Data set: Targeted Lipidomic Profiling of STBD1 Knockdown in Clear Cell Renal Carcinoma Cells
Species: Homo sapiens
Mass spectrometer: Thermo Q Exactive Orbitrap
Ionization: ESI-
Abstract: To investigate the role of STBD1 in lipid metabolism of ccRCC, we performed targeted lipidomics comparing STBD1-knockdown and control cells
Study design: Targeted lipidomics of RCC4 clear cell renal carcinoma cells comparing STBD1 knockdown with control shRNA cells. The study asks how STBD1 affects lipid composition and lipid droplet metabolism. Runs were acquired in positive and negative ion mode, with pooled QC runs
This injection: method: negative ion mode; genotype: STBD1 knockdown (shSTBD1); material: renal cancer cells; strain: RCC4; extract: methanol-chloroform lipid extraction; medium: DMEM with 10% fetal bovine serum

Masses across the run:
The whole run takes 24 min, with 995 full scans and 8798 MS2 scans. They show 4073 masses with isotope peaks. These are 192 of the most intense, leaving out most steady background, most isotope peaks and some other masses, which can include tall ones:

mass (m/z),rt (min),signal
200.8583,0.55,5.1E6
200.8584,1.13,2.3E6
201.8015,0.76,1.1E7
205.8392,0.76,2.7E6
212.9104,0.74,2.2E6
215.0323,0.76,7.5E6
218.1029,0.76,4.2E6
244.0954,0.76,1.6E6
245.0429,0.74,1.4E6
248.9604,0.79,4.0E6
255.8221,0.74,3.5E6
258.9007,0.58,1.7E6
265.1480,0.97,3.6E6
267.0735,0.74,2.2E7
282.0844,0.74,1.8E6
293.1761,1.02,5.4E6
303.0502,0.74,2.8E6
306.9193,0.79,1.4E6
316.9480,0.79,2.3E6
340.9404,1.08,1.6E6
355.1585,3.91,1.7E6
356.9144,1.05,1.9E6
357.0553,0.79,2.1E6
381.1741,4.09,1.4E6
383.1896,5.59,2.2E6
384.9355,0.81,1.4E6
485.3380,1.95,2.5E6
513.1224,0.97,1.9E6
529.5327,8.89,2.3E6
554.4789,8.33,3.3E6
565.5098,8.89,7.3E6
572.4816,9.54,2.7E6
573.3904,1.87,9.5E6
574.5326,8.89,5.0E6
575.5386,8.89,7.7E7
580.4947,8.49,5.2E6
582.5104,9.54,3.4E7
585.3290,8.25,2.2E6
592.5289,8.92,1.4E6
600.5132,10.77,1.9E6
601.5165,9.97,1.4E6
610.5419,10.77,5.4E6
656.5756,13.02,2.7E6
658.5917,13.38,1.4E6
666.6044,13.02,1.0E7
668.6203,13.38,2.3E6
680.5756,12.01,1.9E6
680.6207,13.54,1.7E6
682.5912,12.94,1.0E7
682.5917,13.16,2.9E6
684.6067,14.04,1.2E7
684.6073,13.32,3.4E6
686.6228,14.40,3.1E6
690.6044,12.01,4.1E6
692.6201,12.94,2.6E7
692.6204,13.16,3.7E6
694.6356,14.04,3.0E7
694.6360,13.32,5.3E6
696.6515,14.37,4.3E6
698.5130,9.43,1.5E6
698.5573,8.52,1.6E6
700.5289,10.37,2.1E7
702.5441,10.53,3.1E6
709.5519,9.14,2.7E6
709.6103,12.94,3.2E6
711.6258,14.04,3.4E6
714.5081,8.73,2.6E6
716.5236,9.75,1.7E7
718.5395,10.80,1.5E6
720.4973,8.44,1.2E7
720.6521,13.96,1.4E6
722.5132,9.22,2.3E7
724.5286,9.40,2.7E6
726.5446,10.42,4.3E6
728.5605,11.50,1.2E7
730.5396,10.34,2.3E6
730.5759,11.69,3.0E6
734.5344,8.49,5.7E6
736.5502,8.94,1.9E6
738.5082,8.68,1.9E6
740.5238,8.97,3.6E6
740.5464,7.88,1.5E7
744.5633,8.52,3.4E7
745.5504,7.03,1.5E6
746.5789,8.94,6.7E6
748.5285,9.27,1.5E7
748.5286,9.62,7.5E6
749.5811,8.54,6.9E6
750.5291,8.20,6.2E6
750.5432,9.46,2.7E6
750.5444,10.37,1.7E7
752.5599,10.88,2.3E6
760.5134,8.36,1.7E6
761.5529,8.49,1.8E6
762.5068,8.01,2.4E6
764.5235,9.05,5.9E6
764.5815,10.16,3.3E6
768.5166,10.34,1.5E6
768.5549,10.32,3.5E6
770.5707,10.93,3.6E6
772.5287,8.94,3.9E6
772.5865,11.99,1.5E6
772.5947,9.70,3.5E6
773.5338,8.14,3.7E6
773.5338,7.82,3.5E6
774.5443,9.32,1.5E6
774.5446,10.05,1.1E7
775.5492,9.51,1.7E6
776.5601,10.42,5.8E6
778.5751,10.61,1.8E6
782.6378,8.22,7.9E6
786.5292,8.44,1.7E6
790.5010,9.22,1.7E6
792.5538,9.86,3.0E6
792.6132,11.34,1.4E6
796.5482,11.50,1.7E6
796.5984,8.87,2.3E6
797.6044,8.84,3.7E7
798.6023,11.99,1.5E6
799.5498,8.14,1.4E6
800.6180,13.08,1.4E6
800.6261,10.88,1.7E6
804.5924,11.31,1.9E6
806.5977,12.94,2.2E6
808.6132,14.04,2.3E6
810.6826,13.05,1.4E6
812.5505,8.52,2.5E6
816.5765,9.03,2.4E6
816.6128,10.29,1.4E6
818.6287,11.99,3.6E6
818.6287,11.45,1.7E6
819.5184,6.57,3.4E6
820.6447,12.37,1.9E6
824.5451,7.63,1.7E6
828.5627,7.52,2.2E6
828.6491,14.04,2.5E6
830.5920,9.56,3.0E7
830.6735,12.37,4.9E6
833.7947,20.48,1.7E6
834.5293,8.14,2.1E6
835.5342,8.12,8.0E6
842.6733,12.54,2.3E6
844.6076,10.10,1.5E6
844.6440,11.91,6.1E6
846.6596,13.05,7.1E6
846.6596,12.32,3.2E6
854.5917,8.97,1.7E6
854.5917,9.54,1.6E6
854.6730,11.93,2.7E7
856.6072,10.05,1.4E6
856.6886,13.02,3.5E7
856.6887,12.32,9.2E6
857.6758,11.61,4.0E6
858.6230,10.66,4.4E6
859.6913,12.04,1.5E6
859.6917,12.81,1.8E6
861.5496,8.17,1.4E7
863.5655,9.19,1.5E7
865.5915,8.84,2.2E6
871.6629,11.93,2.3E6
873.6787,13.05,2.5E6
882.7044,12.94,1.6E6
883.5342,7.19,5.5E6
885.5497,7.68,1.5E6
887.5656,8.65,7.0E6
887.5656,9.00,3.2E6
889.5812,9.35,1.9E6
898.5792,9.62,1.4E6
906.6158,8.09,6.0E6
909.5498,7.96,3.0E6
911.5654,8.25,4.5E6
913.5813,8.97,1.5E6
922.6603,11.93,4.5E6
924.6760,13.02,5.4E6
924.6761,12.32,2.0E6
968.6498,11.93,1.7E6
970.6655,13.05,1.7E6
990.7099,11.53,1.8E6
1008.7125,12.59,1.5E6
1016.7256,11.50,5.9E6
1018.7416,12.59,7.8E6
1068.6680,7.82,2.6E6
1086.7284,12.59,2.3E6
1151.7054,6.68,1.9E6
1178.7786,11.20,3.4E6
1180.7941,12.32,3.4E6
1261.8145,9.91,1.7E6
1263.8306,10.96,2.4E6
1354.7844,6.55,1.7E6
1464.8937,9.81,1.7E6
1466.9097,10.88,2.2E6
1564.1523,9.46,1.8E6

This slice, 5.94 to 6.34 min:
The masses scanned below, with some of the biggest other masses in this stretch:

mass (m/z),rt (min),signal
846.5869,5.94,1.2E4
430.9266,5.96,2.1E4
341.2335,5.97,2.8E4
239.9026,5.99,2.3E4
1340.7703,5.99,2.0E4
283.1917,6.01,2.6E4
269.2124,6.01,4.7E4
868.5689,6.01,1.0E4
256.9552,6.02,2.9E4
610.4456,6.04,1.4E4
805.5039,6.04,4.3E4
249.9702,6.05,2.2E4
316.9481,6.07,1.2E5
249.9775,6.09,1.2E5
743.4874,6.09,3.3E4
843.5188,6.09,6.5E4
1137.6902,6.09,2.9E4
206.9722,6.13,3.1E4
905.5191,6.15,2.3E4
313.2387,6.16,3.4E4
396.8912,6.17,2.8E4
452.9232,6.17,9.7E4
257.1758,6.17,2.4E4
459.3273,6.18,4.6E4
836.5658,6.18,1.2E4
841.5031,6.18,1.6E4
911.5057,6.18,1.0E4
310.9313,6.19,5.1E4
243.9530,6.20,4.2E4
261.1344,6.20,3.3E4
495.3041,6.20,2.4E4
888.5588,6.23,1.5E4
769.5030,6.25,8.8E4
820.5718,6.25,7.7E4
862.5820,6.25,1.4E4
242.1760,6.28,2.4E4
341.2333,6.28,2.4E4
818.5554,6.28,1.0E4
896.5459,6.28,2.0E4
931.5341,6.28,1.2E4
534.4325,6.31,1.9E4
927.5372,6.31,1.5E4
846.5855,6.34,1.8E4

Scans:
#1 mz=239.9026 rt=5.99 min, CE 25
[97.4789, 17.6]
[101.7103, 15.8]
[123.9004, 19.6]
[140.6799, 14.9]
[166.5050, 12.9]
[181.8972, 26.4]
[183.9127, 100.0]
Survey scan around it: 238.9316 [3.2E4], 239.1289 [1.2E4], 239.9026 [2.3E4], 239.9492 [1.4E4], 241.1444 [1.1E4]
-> Reads as inorganic or metal-containing ion. Estimated probability 0.80.

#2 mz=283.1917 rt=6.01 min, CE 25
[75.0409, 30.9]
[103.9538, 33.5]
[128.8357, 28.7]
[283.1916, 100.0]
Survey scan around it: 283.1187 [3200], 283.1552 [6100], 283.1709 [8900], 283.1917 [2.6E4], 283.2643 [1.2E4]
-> Ion formula probably C16H27O4-. The spectrum may be mixed.

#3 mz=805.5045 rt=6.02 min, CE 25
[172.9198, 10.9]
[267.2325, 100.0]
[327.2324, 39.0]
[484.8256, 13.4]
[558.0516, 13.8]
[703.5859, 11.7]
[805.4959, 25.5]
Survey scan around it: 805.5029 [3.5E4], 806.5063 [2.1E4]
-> Ion formula probably C45H74O10P-.
Peak assignments: 267.2325 C17H31O2- | 327.2324 C22H31O2- | 805.4959 C45H74O10P- (precursor)

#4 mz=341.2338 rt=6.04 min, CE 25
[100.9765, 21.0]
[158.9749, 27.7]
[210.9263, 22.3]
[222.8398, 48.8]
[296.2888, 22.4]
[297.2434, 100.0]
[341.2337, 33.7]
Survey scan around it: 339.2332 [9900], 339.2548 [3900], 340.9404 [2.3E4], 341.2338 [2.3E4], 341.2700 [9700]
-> Ion formula probably C19H33O5-. A better scan would help confirm this. Some main peaks are unassigned, so the spectrum may be mixed. The spectrum may be mixed.

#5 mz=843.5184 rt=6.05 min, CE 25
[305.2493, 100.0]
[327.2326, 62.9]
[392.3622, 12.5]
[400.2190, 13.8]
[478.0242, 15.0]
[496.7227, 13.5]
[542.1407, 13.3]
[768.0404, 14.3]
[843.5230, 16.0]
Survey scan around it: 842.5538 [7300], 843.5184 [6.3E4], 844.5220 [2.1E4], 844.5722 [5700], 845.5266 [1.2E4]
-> Ion formula probably C48H76O10P-.
Peak assignments: 305.2493 C20H33O2- | 327.2326 C22H31O2- | 400.2190 C31H28-• | 843.5230 C48H76O10P- (precursor)

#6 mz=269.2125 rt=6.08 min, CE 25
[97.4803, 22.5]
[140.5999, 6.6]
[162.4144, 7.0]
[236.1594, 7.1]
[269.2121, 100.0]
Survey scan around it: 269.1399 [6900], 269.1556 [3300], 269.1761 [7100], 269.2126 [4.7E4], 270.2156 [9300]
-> Ion formula probably C16H29O3-. A better scan would help confirm this.

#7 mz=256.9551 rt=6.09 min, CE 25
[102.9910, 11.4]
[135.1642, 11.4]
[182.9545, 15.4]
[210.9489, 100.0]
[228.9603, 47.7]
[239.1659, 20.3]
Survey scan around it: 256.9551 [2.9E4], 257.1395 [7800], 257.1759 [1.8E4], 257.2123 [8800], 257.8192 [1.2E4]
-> Reads as inorganic or metal-containing ion. Estimated probability 0.80. The spectrum may be mixed.

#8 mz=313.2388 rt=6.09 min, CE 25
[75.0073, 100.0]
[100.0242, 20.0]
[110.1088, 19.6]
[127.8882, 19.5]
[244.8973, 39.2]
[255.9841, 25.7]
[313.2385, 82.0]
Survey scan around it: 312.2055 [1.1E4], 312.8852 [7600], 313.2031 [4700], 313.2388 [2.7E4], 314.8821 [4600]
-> Ion formula probably C18H33O4-. A better scan would help confirm this.

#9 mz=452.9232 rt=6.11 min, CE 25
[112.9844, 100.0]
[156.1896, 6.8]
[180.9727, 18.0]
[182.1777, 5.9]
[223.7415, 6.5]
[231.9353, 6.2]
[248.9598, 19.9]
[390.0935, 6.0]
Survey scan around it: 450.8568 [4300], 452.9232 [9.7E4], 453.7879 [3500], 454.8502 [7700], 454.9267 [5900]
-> Reads as inorganic or metal-containing ion. Estimated probability 0.80.

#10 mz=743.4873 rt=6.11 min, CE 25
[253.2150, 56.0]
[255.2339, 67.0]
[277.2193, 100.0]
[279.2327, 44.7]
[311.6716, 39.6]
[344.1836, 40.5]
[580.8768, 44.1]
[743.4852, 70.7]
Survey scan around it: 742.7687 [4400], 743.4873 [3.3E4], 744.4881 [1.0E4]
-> Composition C40H72O10P-; not identified further.

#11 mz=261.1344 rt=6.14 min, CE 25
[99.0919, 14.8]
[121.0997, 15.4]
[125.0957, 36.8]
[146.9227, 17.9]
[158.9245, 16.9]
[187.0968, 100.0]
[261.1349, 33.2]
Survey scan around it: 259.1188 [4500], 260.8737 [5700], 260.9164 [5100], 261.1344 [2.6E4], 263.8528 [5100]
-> Ion formula probably C12H21O6-.

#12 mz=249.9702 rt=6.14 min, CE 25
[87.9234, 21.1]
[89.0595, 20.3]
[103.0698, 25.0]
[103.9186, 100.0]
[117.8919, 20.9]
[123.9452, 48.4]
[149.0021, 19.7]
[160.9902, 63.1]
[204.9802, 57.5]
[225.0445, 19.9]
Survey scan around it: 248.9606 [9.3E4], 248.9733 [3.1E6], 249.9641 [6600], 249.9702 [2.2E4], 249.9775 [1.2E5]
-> Reads as inorganic or metal-containing ion. Estimated probability 0.80. The spectrum may be mixed.

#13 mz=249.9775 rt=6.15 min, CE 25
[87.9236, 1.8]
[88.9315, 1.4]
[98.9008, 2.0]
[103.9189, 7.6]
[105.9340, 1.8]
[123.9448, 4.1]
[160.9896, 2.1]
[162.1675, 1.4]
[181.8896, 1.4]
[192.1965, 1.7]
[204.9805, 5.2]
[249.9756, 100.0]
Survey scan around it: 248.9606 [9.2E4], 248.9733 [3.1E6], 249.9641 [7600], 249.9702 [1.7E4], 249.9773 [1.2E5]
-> Reads as inorganic or metal-containing ion. Estimated probability 0.80.

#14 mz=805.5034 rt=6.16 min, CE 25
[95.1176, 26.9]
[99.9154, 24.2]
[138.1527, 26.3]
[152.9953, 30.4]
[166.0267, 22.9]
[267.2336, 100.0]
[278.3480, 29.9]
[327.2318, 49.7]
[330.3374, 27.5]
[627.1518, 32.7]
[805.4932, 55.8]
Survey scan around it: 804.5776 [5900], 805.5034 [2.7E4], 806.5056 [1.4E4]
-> Lipid: PG 17:1_22:6 (C45H75O10P, [M-H]-).
Peak assignments: 152.9953 C3H6O5P- | 166.0267 C8H6O4-• | 267.2336 C17H31O2- | 327.2318 C22H31O2- | 805.4932 C45H74O10P- (precursor)

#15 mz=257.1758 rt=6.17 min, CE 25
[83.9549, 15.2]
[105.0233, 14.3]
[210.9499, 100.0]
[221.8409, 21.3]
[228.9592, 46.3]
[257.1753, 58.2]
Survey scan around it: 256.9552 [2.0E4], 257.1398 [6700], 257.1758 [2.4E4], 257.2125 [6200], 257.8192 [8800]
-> Ion formula probably C14H25O4-. Some main peaks are unassigned, so the spectrum may be mixed. The spectrum may be mixed.

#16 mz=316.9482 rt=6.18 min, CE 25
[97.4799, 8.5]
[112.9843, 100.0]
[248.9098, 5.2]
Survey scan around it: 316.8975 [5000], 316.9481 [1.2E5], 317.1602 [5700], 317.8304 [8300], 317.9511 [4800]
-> Reads as inorganic or metal-containing ion. Estimated probability 0.80.

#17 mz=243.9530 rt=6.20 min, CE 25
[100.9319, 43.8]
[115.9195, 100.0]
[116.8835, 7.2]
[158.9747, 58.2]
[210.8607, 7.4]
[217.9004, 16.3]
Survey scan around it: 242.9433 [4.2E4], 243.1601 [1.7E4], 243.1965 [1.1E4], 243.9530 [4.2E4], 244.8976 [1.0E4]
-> Reads as inorganic or metal-containing ion. Estimated probability 0.80.

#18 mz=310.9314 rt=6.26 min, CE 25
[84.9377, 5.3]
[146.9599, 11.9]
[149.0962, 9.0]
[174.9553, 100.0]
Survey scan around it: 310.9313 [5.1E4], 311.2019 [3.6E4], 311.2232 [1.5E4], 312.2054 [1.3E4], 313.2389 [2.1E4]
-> Reads as inorganic or metal-containing ion. Estimated probability 0.65.

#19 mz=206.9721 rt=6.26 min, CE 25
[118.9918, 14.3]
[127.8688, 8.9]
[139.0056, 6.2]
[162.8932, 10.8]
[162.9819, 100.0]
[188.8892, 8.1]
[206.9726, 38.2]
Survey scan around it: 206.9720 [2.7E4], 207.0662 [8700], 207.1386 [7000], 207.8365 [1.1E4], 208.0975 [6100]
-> Reads as inorganic or metal-containing ion. Estimated probability 0.80.

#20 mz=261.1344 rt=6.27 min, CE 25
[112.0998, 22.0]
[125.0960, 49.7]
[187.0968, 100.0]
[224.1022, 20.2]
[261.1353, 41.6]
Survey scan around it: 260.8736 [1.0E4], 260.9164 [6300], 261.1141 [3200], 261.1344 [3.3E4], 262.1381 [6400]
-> Composition C12H21O6-; not identified further. Estimated probability 0.94.
Peak assignments: 187.0968 C9H15O4- (loss of C3H6O2) | 261.1353 C12H21O6- (precursor)

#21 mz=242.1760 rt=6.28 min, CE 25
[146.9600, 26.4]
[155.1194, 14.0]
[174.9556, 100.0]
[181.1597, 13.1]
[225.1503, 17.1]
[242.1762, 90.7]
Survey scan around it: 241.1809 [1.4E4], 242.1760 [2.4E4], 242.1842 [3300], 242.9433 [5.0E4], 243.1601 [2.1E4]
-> Ion formula probably C13H24NO3-. This spectrum alone may not be enough to confirm it. Some main peaks are unassigned, so the spectrum may be mixed.

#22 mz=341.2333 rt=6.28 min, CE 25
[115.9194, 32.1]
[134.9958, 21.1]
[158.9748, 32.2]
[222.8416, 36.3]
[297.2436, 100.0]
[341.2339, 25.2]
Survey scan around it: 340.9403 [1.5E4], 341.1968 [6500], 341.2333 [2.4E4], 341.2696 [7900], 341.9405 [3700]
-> Ion formula probably C19H33O5-. A better scan would help confirm this. The spectrum may be mixed.

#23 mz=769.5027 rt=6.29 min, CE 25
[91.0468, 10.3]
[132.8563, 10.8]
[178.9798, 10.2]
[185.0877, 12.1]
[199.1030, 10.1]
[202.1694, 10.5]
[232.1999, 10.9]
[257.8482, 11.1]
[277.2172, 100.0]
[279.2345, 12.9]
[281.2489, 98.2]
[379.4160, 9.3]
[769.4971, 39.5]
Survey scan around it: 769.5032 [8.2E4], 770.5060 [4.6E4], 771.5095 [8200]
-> Likely formula C42H75O10P ([M-H]-, ion C42H74O10P-). Estimated probability 0.87. Class: Glycerophospholipids. A better scan would help confirm this.
Peak assignments: 277.2172 C18H29O2- | 281.2489 C18H33O2- | 769.4971 C42H74O10P- (precursor)

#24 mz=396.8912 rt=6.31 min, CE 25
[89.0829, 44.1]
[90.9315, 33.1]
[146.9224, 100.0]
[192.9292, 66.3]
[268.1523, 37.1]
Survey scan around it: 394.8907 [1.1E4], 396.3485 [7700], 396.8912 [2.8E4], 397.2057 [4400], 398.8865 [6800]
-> Reads as inorganic or metal-containing ion. Estimated probability 0.65.

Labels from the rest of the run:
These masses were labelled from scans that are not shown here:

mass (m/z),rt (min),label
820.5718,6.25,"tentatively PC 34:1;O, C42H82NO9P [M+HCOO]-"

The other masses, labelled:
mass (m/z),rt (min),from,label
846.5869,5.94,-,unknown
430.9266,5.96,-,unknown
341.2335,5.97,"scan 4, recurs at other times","tentatively C19H33O5- (the spectrum may be mixed) (perhaps background, or a peak's tail)"
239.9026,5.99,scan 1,probably an inorganic or metal-containing ion
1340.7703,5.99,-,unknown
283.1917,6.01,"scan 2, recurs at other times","tentatively C16H27O4- (the spectrum may be mixed) (perhaps background, or a peak's tail)"
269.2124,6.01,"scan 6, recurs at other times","tentatively C16H29O3- (perhaps background, or a peak's tail)"
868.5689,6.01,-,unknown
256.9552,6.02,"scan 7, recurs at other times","probably an inorganic or metal-containing ion (perhaps background, or a peak's tail)"
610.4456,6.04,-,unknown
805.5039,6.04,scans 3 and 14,"PG 17:1_22:6 or its isomer BMP, C45H75O10P [M-H]-"
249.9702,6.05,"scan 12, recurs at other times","probably an inorganic or metal-containing ion (perhaps background, or a peak's tail)"
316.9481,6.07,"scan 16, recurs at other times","probably an inorganic or metal-containing ion (perhaps background, or a peak's tail)"
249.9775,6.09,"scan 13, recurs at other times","probably an inorganic or metal-containing ion (perhaps background, or a peak's tail)"
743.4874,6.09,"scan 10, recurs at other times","probably C40H72O10P- (perhaps background, or a peak's tail)"
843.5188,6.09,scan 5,tentatively C48H76O10P-
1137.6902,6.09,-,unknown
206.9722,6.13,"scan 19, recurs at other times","probably an inorganic or metal-containing ion (perhaps background, or a peak's tail)"
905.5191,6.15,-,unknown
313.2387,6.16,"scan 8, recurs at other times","tentatively C18H33O4- (perhaps background, or a peak's tail)"
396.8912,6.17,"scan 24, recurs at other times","probably an inorganic or metal-containing ion (perhaps background, or a peak's tail)"
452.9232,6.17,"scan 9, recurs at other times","probably an inorganic or metal-containing ion (perhaps background, or a peak's tail)"
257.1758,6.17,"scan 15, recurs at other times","tentatively C14H25O4- (the spectrum may be mixed) (perhaps background, or a peak's tail)"
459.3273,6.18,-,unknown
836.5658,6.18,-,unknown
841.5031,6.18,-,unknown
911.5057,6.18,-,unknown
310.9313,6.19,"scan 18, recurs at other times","probably an inorganic or metal-containing ion (perhaps background, or a peak's tail)"
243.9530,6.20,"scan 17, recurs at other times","probably an inorganic or metal-containing ion (perhaps background, or a peak's tail)"
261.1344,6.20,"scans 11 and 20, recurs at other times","tentatively C12H21O6- (perhaps background, or a peak's tail)"
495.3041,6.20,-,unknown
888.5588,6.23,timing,probably [M+HCOO+HCOONa]- of the molecule that gives 820.5718 (tentatively PC 34:1;O)
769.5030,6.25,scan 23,probably C42H75O10P [M-H]-
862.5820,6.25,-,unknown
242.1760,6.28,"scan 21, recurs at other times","tentatively C13H24NO3- (the spectrum may be mixed) (perhaps background, or a peak's tail)"
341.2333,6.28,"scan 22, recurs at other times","tentatively C19H33O5- (the spectrum may be mixed) (perhaps background, or a peak's tail)"
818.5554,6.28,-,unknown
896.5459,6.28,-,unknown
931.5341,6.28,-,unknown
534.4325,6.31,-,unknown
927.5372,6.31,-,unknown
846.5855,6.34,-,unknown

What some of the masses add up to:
- At 6.25 min, 2 masses probably come from one molecule, tentatively PC 34:1;O (C42H82NO9P): 820.5718 [M+HCOO]- and 888.5588 [M+HCOO+HCOONa]-.